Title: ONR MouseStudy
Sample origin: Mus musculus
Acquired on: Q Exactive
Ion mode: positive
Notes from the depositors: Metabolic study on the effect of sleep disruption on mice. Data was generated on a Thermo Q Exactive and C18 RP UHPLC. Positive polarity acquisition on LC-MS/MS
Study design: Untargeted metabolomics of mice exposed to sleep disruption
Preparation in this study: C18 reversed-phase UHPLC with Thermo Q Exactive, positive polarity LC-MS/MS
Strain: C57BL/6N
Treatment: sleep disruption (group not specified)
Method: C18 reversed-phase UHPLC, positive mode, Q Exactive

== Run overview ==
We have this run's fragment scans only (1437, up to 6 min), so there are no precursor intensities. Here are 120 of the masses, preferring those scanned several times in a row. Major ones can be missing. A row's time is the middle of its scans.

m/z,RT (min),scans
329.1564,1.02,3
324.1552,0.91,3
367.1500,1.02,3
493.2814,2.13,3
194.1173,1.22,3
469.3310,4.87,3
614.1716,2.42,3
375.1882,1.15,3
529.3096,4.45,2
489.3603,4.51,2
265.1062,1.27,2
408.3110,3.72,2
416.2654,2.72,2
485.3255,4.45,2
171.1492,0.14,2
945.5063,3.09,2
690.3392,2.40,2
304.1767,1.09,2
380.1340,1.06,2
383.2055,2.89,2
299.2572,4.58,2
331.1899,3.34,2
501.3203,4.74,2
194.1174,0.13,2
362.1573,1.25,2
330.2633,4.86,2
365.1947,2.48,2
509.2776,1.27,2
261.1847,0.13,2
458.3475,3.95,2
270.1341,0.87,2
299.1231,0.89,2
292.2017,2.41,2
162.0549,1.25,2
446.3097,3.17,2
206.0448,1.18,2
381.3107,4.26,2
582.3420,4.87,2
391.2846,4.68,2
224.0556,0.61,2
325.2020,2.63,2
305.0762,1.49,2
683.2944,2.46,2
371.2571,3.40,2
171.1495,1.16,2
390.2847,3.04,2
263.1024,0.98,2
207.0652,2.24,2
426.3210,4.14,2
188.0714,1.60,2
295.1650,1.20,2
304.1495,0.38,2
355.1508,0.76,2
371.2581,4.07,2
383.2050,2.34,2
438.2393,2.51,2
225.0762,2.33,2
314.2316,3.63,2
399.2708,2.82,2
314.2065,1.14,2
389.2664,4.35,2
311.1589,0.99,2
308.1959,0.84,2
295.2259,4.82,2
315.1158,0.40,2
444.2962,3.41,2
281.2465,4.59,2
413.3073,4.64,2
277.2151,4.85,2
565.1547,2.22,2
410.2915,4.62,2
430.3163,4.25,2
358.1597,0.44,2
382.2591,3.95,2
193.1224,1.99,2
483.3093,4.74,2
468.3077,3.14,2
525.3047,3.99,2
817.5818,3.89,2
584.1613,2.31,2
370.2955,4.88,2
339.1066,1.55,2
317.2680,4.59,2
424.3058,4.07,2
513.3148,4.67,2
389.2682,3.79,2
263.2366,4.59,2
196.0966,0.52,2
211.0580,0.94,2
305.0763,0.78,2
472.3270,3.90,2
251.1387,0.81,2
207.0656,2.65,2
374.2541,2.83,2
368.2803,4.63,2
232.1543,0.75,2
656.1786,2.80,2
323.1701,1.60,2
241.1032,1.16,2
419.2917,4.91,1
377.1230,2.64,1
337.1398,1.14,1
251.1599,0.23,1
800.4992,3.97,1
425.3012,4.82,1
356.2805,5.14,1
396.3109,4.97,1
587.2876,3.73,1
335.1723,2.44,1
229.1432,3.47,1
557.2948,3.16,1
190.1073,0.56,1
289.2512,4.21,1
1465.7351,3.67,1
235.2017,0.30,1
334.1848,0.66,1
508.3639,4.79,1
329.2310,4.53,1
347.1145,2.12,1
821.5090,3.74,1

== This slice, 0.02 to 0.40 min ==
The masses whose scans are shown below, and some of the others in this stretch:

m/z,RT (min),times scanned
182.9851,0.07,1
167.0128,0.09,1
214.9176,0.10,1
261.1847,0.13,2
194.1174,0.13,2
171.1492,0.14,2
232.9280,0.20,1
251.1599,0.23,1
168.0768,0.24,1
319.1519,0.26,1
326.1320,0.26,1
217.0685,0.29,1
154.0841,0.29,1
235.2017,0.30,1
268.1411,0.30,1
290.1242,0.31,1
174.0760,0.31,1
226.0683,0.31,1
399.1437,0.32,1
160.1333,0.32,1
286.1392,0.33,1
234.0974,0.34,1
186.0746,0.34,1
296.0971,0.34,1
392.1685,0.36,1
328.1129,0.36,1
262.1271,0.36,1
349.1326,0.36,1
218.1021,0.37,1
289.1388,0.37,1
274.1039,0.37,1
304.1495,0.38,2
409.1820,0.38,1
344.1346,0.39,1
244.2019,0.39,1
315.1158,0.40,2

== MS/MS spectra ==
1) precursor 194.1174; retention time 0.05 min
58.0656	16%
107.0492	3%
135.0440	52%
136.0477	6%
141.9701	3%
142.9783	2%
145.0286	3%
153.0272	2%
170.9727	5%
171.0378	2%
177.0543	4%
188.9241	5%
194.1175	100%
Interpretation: Ion formula C11H16NO2+; adduct and structure open. A better scan would help confirm this. Confidence 0.98.

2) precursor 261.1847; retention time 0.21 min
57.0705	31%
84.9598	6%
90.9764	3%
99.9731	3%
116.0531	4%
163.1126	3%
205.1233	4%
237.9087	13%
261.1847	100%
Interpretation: Ion formula probably C17H25O2+. A better scan would help confirm this. Confidence 0.69.

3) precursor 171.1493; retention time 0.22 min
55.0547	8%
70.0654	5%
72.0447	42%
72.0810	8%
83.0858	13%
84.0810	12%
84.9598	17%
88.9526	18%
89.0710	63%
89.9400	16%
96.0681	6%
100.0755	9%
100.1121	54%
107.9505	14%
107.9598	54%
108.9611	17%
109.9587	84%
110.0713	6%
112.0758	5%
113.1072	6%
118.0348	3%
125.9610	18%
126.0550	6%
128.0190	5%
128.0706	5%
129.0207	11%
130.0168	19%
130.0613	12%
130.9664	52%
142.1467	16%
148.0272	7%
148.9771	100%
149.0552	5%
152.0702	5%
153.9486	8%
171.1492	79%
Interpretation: Ion formula C9H19N2O+; adduct and structure open. A better scan would help confirm this. Some main peaks are unassigned, so the spectrum may be mixed.

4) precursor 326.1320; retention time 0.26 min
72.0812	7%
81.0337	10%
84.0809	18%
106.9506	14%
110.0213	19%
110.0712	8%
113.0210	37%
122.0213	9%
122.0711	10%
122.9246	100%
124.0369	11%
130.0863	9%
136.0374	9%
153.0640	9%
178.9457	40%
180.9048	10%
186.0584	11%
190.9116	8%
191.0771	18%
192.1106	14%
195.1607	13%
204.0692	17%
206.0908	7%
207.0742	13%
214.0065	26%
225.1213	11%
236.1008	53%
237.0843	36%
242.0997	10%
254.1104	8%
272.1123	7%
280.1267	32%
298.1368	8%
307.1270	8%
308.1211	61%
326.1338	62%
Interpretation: Ion formula C12H21N3NaO6+; adduct and structure open. Another ion of the same compound would help confirm this. Confidence 0.97.

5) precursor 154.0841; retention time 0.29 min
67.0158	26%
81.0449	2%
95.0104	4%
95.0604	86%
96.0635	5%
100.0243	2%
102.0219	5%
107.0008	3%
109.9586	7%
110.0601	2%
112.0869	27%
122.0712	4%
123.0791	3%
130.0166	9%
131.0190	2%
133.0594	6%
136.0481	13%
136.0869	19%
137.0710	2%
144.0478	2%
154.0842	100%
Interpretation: Ion formula probably C6H13NNaO2+. This spectrum alone may not be enough to confirm it.

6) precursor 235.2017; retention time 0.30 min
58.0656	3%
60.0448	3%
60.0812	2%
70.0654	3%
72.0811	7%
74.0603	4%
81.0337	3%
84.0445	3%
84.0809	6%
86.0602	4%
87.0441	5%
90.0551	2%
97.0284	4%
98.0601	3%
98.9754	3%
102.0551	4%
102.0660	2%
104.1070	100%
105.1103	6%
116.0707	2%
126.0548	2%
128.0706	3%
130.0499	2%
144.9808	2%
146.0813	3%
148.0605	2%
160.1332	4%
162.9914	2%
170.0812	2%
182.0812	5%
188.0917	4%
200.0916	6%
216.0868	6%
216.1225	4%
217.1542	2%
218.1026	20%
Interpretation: Ion formula probably C11H27N2O3+. Another ion of the same compound would help confirm this. Confidence 0.81.

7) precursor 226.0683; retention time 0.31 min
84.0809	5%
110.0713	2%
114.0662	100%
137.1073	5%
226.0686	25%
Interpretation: Ion formula C8H13NNaO5+; adduct and structure open. Another ion of the same compound would help confirm this.

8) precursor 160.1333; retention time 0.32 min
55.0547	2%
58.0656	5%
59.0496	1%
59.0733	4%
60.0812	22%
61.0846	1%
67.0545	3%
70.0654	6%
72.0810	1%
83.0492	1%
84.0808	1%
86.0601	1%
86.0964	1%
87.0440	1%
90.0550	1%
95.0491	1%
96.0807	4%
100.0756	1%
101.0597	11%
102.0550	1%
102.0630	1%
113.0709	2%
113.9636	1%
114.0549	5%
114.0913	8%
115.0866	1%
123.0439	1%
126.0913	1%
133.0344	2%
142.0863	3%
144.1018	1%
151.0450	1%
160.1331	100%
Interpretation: Assigned product ions: 114.0913 C6H12NO+, 101.0597 C5H9O2+, 60.0812 C3H10N+. Ion formula C8H18NO2+; adduct and structure open. Confidence 1.00.

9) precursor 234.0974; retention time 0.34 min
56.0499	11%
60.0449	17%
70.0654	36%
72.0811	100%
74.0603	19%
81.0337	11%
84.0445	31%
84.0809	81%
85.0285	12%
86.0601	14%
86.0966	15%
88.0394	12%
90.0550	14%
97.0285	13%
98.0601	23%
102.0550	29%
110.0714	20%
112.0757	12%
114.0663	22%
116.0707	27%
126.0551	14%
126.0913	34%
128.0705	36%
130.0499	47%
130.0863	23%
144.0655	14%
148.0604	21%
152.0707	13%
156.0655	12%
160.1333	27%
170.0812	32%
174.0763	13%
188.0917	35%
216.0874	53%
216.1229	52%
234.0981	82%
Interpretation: Assigned product ions: 84.0809 C5H10N+, 72.0811 C4H10N+. Ion C9H16NO6+, likely [M+H]+ of C9H15NO6; structure open. Confidence 0.76.
Structure candidates for C9H15NO6 [M+H]+, most likely first:
- 0.09 CC(O)C(NC(=O)CCCC(=O)O)C(=O)O (in silico)
- 0.03 CC(O)CC(=O)C(=O)NC(C(=O)O)C(C)O (in silico)
- 0.88 not listed

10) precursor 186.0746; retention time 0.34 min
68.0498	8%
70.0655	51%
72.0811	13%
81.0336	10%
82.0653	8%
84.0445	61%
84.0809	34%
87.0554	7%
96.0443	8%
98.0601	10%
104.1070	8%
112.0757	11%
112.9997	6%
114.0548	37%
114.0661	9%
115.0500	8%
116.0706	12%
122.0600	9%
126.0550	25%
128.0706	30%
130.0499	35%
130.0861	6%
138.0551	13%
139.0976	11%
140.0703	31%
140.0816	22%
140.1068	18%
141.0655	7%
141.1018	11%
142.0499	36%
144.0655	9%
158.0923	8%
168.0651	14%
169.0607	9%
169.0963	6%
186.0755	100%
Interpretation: Ion formula C8H12NO4+; adduct and structure open. Confidence 1.00. Class: Carboxylic acids and derivatives.

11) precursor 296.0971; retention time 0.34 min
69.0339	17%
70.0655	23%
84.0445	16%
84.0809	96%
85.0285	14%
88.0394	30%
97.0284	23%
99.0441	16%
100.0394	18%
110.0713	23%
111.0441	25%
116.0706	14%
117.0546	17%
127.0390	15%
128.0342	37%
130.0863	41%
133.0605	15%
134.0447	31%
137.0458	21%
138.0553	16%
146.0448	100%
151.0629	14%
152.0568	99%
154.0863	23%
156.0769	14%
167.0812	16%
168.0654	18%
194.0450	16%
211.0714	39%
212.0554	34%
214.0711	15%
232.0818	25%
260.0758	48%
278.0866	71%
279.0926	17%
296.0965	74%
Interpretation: Ion C10H18NO9+, likely [M+H]+ of C10H17NO9; structure open. Confidence 0.97.
Structure candidates for C10H17NO9 [M+H]+, most likely first:
- 0.20 O=C(O)CC(NCC1(O)OC(CO)C(O)C1O)C(=O)O
- 0.10 O=C(O)CC(NCC(=O)C(O)C(O)C(O)CO)C(=O)O
- 0.70 not listed

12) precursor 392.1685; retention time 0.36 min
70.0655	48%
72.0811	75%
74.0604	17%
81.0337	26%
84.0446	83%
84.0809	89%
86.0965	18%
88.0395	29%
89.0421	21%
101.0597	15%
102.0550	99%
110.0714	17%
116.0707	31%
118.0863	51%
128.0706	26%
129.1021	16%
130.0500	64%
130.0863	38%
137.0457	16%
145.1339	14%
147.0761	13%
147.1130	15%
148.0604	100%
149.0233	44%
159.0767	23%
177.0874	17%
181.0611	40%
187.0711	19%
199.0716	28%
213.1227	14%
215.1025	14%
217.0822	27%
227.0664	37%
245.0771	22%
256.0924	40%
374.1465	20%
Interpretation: Ion C15H26N3O9+, likely [M+H]+ of C15H25N3O9; structure open. A better scan would help confirm this. Confidence 0.71.

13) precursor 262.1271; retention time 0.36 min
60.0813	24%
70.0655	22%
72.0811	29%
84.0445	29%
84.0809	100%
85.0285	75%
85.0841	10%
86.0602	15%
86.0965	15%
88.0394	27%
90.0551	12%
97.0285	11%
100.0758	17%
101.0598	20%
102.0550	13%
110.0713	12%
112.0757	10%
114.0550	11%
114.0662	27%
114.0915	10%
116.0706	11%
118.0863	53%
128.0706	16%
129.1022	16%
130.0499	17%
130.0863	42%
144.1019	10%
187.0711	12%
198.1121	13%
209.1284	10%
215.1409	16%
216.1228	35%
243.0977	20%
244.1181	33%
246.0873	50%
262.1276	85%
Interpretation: Assigned ions: 130.0863 C6H12NO2+, 118.0863 C5H12NO2+, 85.0285 C4H5O2+, 84.0809 C5H10N+. Level 3: CAR 4:1;O2 | C11H19NO6 | [M+H]+.

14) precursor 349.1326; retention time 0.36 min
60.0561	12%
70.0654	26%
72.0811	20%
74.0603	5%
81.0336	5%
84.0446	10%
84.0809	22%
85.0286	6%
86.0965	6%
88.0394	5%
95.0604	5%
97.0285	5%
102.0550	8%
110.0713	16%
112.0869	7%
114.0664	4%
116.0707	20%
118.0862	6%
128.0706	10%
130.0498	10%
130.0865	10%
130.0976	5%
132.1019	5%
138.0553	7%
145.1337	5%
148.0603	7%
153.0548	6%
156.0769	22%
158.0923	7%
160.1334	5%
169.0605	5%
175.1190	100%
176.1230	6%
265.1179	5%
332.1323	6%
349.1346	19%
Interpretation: Fragments: 175.1190 C6H15N4O2+, 70.0654 C4H8N+. Ion C16H21N4O3S+, likely [M+H]+ of C16H20N4O3S; structure open. Confidence 0.78.
Structure candidates for C16H20N4O3S [M+H]+, most likely first:
- 0.20 N=C(N)NCCCC(NC(=O)Cc1csc2ccccc12)C(=O)O (in silico)
- 0.80 not listed

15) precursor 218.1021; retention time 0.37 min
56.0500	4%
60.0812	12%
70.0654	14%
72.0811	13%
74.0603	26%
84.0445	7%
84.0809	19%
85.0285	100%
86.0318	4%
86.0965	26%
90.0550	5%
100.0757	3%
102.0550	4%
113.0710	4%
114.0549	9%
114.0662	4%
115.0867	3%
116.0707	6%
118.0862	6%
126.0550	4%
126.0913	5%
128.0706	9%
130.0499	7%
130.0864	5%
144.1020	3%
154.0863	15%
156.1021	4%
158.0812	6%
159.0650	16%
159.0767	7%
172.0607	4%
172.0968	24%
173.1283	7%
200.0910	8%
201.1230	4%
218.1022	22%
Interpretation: Ion C9H16NO5+, likely [M+H]+ of C9H15NO5; structure open. Confidence 0.93.
Structure candidates for C9H15NO5 [M+H]+, most likely first:
- 0.06 2-(propanoylamino)hexanedioic acid, CCC(=O)NC(CCCC(=O)O)C(=O)O (in silico)
- 0.06 2-(butanoylamino)pentanedioic acid, CCCC(=O)NC(CCC(=O)O)C(=O)O
- 0.03 2-acetamido-5-ethoxy-5-oxopentanoic acid, CCOC(=O)CCC(NC(C)=O)C(=O)O
- 0.85 not listed

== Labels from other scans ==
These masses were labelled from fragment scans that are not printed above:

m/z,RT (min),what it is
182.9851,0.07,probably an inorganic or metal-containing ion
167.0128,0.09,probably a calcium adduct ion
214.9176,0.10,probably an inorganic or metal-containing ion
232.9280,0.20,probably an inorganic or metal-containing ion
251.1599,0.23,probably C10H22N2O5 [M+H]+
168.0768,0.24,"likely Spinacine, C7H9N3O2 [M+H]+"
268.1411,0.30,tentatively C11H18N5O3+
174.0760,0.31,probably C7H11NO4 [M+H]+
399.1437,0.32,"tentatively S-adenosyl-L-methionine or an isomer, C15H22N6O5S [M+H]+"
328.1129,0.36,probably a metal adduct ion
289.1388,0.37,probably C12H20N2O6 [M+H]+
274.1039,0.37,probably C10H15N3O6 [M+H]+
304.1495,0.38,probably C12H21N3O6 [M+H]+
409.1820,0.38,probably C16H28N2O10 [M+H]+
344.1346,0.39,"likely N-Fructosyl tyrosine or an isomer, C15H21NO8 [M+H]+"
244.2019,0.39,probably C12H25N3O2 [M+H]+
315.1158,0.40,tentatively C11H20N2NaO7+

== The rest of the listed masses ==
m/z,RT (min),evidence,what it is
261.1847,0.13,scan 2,tentatively C17H25O2+
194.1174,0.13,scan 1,probably C11H16NO2+
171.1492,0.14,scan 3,probably C9H19N2O+ (the spectrum may be mixed)
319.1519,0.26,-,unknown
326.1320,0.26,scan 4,probably C12H21N3NaO6+
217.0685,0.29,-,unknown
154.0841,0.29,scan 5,tentatively C6H13NNaO2+
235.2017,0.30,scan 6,tentatively C11H27N2O3+
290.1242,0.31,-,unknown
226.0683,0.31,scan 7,probably C8H13NNaO5+
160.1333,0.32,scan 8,C8H18NO2+
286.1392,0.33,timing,probably [M+H-H2O]+ of the molecule that gives 304.1495 (C12H21N3O6)
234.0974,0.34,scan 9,probably C9H15NO6 [M+H]+
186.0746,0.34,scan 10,C8H12NO4+
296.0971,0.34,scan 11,probably C10H17NO9 [M+H]+
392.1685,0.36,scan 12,probably C15H25N3O9 [M+H]+
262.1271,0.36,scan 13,"CAR 4:1;O2, C11H19NO6 [M+H]+"
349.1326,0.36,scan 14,probably C16H20N4O3S [M+H]+
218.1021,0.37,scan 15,probably C9H15NO5 [M+H]+

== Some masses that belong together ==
- At 0.38 min, 2 masses probably come from one molecule, C12H21N3O6: 304.1495 [M+H]+ and 286.1392 [M+H-H2O]+.